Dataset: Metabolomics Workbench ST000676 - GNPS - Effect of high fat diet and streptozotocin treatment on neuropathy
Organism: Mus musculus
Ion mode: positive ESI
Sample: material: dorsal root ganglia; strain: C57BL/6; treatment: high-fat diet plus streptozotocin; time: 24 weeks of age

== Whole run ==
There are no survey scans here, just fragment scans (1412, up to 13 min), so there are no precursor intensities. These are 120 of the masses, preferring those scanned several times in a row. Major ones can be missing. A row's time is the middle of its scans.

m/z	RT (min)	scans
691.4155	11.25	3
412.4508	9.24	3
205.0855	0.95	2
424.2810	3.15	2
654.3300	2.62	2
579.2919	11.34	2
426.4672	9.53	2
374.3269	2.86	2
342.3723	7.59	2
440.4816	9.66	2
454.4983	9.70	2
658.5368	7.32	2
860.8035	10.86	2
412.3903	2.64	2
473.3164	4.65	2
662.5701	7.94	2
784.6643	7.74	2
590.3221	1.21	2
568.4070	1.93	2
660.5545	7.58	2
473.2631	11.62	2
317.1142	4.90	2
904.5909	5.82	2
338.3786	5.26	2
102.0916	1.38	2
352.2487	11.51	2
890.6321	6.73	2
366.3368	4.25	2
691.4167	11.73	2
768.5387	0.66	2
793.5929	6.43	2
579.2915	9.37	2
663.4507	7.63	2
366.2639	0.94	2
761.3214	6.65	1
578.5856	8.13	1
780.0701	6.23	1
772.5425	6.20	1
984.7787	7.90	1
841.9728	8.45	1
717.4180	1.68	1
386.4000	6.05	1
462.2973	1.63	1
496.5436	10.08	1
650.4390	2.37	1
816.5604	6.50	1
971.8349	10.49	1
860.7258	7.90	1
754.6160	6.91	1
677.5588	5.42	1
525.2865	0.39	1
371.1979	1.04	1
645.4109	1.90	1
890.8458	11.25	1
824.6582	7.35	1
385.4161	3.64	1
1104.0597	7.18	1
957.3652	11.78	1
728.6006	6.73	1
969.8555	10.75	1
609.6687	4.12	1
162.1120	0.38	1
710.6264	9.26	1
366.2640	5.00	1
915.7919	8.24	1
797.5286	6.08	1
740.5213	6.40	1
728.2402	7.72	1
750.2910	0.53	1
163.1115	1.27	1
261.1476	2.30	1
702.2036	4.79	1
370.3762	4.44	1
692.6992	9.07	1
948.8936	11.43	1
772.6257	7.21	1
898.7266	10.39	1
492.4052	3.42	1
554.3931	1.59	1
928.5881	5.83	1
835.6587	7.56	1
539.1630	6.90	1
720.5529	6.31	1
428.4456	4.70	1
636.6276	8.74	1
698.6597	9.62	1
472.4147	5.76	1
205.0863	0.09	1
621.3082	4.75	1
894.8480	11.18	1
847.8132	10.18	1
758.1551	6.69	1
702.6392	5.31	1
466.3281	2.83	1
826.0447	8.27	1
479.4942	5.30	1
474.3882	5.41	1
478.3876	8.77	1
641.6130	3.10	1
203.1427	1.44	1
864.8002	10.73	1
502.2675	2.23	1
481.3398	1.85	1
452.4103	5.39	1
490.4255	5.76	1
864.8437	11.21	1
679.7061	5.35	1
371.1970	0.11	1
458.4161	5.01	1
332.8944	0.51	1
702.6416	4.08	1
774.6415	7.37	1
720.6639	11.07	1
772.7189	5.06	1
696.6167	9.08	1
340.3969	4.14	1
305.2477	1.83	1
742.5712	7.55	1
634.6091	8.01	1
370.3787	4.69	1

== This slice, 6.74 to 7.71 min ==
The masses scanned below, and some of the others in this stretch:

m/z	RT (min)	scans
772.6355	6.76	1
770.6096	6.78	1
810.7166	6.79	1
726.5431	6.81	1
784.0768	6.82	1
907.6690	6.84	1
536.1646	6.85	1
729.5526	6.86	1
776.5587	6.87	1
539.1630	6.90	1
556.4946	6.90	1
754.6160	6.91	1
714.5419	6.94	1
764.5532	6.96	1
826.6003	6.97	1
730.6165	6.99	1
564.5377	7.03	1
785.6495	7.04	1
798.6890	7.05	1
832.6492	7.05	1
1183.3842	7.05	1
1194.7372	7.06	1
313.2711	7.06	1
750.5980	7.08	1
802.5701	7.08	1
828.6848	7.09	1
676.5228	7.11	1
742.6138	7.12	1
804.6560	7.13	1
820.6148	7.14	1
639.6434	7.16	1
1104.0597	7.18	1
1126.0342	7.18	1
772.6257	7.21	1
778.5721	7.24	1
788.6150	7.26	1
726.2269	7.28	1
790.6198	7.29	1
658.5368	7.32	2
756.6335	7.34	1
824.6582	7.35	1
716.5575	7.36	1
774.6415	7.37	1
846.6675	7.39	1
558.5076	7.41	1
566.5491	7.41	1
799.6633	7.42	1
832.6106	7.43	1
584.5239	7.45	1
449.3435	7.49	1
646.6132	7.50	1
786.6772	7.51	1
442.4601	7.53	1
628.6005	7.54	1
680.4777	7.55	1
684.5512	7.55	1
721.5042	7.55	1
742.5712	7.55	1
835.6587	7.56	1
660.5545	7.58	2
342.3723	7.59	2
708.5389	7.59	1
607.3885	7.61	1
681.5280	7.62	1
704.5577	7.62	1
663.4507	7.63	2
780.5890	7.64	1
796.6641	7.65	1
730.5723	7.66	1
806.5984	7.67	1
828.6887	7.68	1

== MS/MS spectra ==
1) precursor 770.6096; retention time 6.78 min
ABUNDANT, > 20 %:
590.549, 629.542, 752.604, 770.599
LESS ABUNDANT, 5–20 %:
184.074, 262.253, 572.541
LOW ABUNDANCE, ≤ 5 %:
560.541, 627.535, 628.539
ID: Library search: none. No confident formula. Precursor loses H2O to 752.604, C6H12O6 to 590.549.

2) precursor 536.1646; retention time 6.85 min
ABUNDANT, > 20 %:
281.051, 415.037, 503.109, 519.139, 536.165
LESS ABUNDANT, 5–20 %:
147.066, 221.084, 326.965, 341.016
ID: Reads as siloxane background ion. Confidence 0.95.

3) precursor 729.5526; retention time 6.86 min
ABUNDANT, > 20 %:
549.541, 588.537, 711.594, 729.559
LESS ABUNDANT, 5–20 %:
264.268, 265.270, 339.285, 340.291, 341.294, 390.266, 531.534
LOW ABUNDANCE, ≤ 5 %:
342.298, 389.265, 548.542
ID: Composition C40H78N2O7P+; not identified further. Another ion of the same compound would help confirm this.

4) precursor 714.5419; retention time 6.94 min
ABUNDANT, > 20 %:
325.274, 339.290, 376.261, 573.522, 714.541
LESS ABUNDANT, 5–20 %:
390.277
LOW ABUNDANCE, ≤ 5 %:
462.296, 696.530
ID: Tentative composition C40H77NO7P+.
Annotated peaks:
325.274 = C20H37O3+
339.290 = C21H39O3+
376.261 = C19H39NO4P+
462.296 = C23H45NO6P+
573.522 = C38H69O3+
696.530 = C40H75NO6P+ (loss of H2O)
714.541 = C40H77NO7P+ (precursor)

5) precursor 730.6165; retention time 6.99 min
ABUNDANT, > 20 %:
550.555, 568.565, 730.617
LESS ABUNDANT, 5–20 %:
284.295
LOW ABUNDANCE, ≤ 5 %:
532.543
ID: Probably HexCer 36:0;O2, C42H83NO8, as [M+H]+. Confidence 0.81.
Annotated peaks:
284.295 = C18H38NO+
532.543 = C36H70NO+
550.555 = C36H72NO2+
568.565 = C36H74NO3+
730.617 = C42H84NO8+ (precursor)

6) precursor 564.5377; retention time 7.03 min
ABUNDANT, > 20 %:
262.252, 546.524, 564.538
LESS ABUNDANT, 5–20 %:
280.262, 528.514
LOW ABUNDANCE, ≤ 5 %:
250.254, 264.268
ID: Tentatively the lipid Cer 36:2;O2 (C36H69NO3, [M+H]+). Confidence 0.58.
Annotated peaks:
250.254 = C17H32N+
262.252 = C18H32N+
264.268 = C18H34N+
280.262 = C18H34NO+
528.514 = C36H66NO+ (loss of 2 H2O)
546.524 = C36H68NO2+ (loss of H2O)
564.538 = C36H70NO3+ (precursor)

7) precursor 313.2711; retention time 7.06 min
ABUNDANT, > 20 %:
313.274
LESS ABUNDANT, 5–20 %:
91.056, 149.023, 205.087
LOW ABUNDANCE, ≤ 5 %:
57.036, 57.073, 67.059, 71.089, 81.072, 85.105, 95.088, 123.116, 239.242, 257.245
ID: Tentative composition C19H37O3+. May be an in-source fragment.

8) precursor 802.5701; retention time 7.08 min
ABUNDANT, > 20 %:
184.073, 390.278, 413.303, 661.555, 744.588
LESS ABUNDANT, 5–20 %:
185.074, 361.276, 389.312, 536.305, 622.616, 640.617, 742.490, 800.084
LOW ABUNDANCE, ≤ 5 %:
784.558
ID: Composition C47H81NO7P+; not identified further. Confidence 0.98. Likely class: Glycerophospholipids.
Annotated peaks:
184.073 = C5H15NO4P+
361.276 = C23H37O3+
661.555 = C45H73O3+

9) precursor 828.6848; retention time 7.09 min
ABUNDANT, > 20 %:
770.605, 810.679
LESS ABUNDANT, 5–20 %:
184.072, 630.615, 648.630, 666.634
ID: Tentative composition C48H94NO9+. This scan alone may not settle the call.

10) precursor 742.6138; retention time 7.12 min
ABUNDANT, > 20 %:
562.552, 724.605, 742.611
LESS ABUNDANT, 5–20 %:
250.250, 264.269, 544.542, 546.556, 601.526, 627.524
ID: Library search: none. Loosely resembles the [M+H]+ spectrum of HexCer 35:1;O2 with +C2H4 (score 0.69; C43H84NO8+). No confident formula. Precursor loses H2O to 724.605, C6H12O6 to 562.552.

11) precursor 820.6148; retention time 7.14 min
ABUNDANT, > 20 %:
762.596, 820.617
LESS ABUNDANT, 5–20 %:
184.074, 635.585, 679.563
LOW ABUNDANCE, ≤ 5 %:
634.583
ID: Probably PC O-40:6, C48H86NO7P, as [M+H]+. Confidence 0.83.
Annotated peaks:
184.074 = C5H15NO4P+
762.596 = C46H83O6P+•
820.617 = C48H87NO7P+ (precursor)

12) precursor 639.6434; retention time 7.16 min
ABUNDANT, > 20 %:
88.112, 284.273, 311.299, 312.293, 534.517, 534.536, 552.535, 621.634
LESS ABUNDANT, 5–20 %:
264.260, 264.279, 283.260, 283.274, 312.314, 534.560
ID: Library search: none. No confident formula. Precursor loses H2O to 621.634. By mass alone: 88.112 C5H14N+.

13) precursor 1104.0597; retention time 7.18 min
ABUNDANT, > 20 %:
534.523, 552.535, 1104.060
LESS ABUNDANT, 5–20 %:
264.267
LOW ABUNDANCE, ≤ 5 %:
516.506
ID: Tentative composition C70H139N2O6+. Some main peaks are unassigned, so the spectrum may be mixed.

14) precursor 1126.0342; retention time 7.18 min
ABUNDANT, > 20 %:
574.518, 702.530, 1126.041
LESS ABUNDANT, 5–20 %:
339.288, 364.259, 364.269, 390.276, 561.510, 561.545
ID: Tentative composition C70H138N2NaO6+. Another ion of the same compound would help confirm this. Some main peaks are unassigned, so the spectrum may be mixed.

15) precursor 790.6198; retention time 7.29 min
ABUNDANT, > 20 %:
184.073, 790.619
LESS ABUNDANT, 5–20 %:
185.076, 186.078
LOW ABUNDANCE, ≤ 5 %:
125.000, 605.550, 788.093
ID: Probably PC 36:1, C44H86NO8P, as [M+H]+. What was isolated is the M+2 isotope of that ion. Confidence 0.72.

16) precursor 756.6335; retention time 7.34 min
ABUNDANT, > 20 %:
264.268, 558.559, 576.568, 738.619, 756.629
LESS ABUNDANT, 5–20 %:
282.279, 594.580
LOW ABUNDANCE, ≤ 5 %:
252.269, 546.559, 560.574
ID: Composition C44H86NO8+; not identified further. Confidence 1.00.
Annotated peaks:
252.269 = C17H34N+
264.268 = C18H34N+
282.279 = C18H36NO+
546.559 = C37H72NO+
558.559 = C38H72NO+
560.574 = C38H74NO+
576.568 = C38H74NO2+
594.580 = C38H76NO3+
756.629 = C44H86NO8+ (precursor)

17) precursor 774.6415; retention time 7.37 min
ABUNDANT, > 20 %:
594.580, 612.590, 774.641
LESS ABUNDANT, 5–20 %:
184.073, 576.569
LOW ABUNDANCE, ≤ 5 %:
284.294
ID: Probably HexCer 38:0;O3, C44H87NO9, as [M+H]+. Confidence 0.74.
Annotated peaks:
284.294 = C18H38NO+
576.569 = C38H74NO2+
594.580 = C38H76NO3+
612.590 = C38H78NO4+
774.641 = C44H88NO9+ (precursor)

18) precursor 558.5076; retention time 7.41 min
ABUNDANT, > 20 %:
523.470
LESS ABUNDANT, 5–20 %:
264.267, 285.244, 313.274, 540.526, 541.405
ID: Tentative composition C33H68NO5+.
Annotated peaks:
285.244 = C17H33O3+
313.274 = C19H37O3+
523.470 = C33H63O4+ (loss of H2O + NH3)

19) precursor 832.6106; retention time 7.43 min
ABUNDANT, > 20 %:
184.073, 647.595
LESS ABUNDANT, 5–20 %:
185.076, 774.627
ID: Tentatively the lipid PS 39:1 (C45H86NO10P, [M+H]+). This scan alone may not settle the call. Confidence 0.51.
Annotated peaks:
184.073 = C5H15NO4P+
647.595 = C42H79O4+

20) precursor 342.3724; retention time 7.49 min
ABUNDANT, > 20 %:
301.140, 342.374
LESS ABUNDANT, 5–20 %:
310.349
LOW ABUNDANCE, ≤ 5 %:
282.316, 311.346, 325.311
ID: Tentative composition C22H48NO+.

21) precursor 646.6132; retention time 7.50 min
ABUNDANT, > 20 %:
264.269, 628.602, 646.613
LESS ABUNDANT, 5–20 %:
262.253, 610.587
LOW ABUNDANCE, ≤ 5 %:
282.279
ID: C42H80NO3+; most likely C42H79NO3 as [M+H]+. No structure assigned. Confidence 0.99.
Annotated peaks:
262.253 = C18H32N+
264.269 = C18H34N+
282.279 = C18H36NO+
628.602 = C42H78NO2+ (loss of H2O)
646.613 = C42H80NO3+ (precursor)

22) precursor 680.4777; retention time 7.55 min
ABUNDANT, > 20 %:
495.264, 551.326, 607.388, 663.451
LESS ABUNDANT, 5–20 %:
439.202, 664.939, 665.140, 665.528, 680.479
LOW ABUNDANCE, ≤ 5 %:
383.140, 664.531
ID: [M+NH4]+ of C42H63O4P; best candidate, uncertain: Tris(2,4-di-tert-butylphenyl)phosphate, CC(C)(C)c1ccc(OP(=O)(Oc2ccc(C(C)(C)C)cc2C(C)(C)C)Oc2ccc(C(C)(C)C)cc2C(C)(C)C)c(C(C)(C)C)c1. Confidence 0.60.
Ranked candidates for C42H63O4P [M+NH4]+:
0.60 Tris(2,4-di-tert-butylphenyl)phosphate, CC(C)(C)c1ccc(OP(=O)(Oc2ccc(C(C)(C)C)cc2C(C)(C)C)Oc2ccc(C(C)(C)C)cc2C(C)(C)C)c(C(C)(C)C)c1
0.04 tris(3,5-ditert-butylphenyl) phosphate, CC(C)(C)c1cc(OP(=O)(Oc2cc(C(C)(C)C)cc(C(C)(C)C)c2)Oc2cc(C(C)(C)C)cc(C(C)(C)C)c2)cc(C(C)(C)C)c1
0.36 something else
Annotated peaks:
383.140 = C22H24O4P+
439.202 = C26H32O4P+
495.264 = C30H40O4P+
551.326 = C34H48O4P+
607.388 = C38H56O4P+ (loss of C4H11N)
663.451 = C42H64O4P+ (loss of NH3)
680.479 = C42H67NO4P+ (precursor)

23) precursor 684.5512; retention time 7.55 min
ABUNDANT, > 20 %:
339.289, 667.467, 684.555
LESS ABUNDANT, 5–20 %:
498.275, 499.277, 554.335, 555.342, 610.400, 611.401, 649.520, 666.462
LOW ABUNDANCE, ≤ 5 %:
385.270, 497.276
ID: Tentative composition C43H74NO5+. Some main peaks are unassigned, so the spectrum may be mixed.

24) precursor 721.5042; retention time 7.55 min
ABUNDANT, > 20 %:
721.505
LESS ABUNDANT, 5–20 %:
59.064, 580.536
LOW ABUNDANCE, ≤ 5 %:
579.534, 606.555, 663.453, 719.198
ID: Tentative composition C44H70N2O4P+. Another ion of the same compound would help confirm this.

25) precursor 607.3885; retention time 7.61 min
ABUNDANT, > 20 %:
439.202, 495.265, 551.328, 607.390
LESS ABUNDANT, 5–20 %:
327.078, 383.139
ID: C38H56O4P+; most likely C38H55O4P as [M+H]+. No structure assigned. This scan alone may not settle the call. Confidence 0.81.
Ranked candidates for C38H55O4P [M+H]+:
0.13 CC(C)(C)c1ccc(OP(=O)(Oc2ccc(C(C)(C)C)cc2C(C)(C)C)Oc2ccc(C(C)(C)C)cc2C(C)(C)C)cc1 (in silico)
0.03 (2-tert-butylphenyl) bis(2,4-ditert-butylphenyl) phosphate, CC(C)(C)c1ccc(OP(=O)(Oc2ccccc2C(C)(C)C)Oc2ccc(C(C)(C)C)cc2C(C)(C)C)c(C(C)(C)C)c1
0.84 something else
Annotated peaks:
383.139 = C22H24O4P+
439.202 = C26H32O4P+
495.265 = C30H40O4P+
551.328 = C34H48O4P+ (loss of C4H8)
607.390 = C38H56O4P+ (precursor)

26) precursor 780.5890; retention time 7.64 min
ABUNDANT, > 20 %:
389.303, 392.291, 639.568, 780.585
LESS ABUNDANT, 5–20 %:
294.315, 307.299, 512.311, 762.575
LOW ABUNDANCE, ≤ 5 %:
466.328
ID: Tentatively the lipid PE O-40:5 (C45H82NO7P, [M+H]+). Confidence 0.52.
Annotated peaks:
294.315 = C20H40N+
307.299 = C21H39O+
389.303 = C25H41O3+
392.291 = C20H43NO4P+
466.328 = C23H49NO6P+
512.311 = C27H47NO6P+
639.568 = C43H75O3+
762.575 = C45H81NO6P+ (loss of H2O)
780.585 = C45H83NO7P+ (precursor)

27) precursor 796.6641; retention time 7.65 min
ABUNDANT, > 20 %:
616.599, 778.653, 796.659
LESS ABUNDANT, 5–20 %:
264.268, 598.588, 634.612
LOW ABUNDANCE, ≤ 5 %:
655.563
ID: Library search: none. No confident formula. Precursor loses H2O to 778.653, C6H12O6 to 616.599.

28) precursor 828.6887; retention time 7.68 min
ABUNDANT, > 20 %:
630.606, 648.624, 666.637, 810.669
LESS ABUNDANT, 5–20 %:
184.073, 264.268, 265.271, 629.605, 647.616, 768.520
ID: Composition C48H94NO9+; not identified further. Confidence 0.98.
Annotated peaks:
264.268 = C18H34N+
629.605 = C39H81O5+
630.606 = C38H80NO5+
647.616 = C46H79O+
648.624 = C46H80O+•
666.637 = C42H84NO4+

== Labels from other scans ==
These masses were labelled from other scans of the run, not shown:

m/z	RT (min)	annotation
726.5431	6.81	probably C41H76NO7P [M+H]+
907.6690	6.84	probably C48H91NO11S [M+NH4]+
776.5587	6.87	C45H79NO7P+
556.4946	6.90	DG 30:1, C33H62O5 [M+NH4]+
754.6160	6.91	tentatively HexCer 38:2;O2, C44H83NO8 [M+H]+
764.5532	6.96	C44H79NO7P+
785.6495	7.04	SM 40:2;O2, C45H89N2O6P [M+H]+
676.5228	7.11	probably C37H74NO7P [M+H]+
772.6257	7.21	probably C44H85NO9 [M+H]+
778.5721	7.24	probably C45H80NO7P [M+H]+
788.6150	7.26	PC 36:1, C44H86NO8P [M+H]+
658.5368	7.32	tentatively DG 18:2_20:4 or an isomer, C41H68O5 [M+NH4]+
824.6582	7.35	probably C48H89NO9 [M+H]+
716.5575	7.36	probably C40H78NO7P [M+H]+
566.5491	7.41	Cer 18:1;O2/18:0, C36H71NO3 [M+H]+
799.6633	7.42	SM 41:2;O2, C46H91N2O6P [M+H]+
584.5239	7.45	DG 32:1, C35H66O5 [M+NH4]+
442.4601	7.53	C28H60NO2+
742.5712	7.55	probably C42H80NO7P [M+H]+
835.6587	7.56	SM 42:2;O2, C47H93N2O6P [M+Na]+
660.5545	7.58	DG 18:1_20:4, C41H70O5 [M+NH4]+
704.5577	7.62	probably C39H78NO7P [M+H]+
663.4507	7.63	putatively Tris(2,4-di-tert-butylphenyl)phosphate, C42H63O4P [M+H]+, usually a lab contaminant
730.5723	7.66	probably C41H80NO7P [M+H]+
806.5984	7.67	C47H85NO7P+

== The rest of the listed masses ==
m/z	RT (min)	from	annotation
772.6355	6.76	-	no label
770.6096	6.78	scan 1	no label
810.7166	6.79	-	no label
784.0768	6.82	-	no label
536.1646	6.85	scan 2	probably a siloxane background ion
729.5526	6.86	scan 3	probably C40H78N2O7P+
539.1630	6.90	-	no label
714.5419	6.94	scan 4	tentatively C40H77NO7P+
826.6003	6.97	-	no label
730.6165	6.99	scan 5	likely HexCer 36:0;O2, C42H83NO8 [M+H]+
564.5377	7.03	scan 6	tentatively Cer 36:2;O2, C36H69NO3 [M+H]+
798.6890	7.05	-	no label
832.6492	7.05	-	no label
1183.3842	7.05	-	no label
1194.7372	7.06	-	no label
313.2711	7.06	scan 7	tentatively C19H37O3+
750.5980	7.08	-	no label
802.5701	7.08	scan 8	C47H81NO7P+
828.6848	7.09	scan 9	tentatively C48H94NO9+
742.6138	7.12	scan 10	no label
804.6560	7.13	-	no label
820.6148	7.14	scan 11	likely PC O-40:6, C48H86NO7P [M+H]+
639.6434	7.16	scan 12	no label
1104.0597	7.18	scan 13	tentatively C70H139N2O6+ (the spectrum may be mixed)
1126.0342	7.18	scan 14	tentatively C70H138N2NaO6+ (the spectrum may be mixed)
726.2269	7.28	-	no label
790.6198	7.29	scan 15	perhaps an isotope peak of C44H87NO8P+
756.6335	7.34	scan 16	C44H86NO8+
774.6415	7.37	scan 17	likely HexCer 38:0;O3, C44H87NO9 [M+H]+
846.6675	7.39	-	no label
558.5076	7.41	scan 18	tentatively C33H68NO5+
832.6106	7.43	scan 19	tentatively PS 39:1, C45H86NO10P [M+H]+
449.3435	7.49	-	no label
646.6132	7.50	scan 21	probably C42H79NO3 [M+H]+
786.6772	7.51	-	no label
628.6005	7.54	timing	probably [M+H-H2O]+ of the molecule that gives 646.6132 (C42H79NO3)
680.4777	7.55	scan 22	tentatively Tris(2,4-di-tert-butylphenyl)phosphate, C42H63O4P [M+NH4]+, usually a lab contaminant
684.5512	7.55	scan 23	tentatively C43H74NO5+ (the spectrum may be mixed)
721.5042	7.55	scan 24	tentatively C44H70N2O4P+
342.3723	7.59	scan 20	tentatively C22H48NO+
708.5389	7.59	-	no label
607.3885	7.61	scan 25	probably C38H55O4P [M+H]+
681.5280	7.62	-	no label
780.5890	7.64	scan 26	tentatively PE O-40:5, C45H82NO7P [M+H]+
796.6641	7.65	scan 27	no label
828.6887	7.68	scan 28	C48H94NO9+

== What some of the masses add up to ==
- At 7.50 min, 2 masses probably come from one molecule, C42H79NO3: 646.6132 [M+H]+ and 628.6005 [M+H-H2O]+.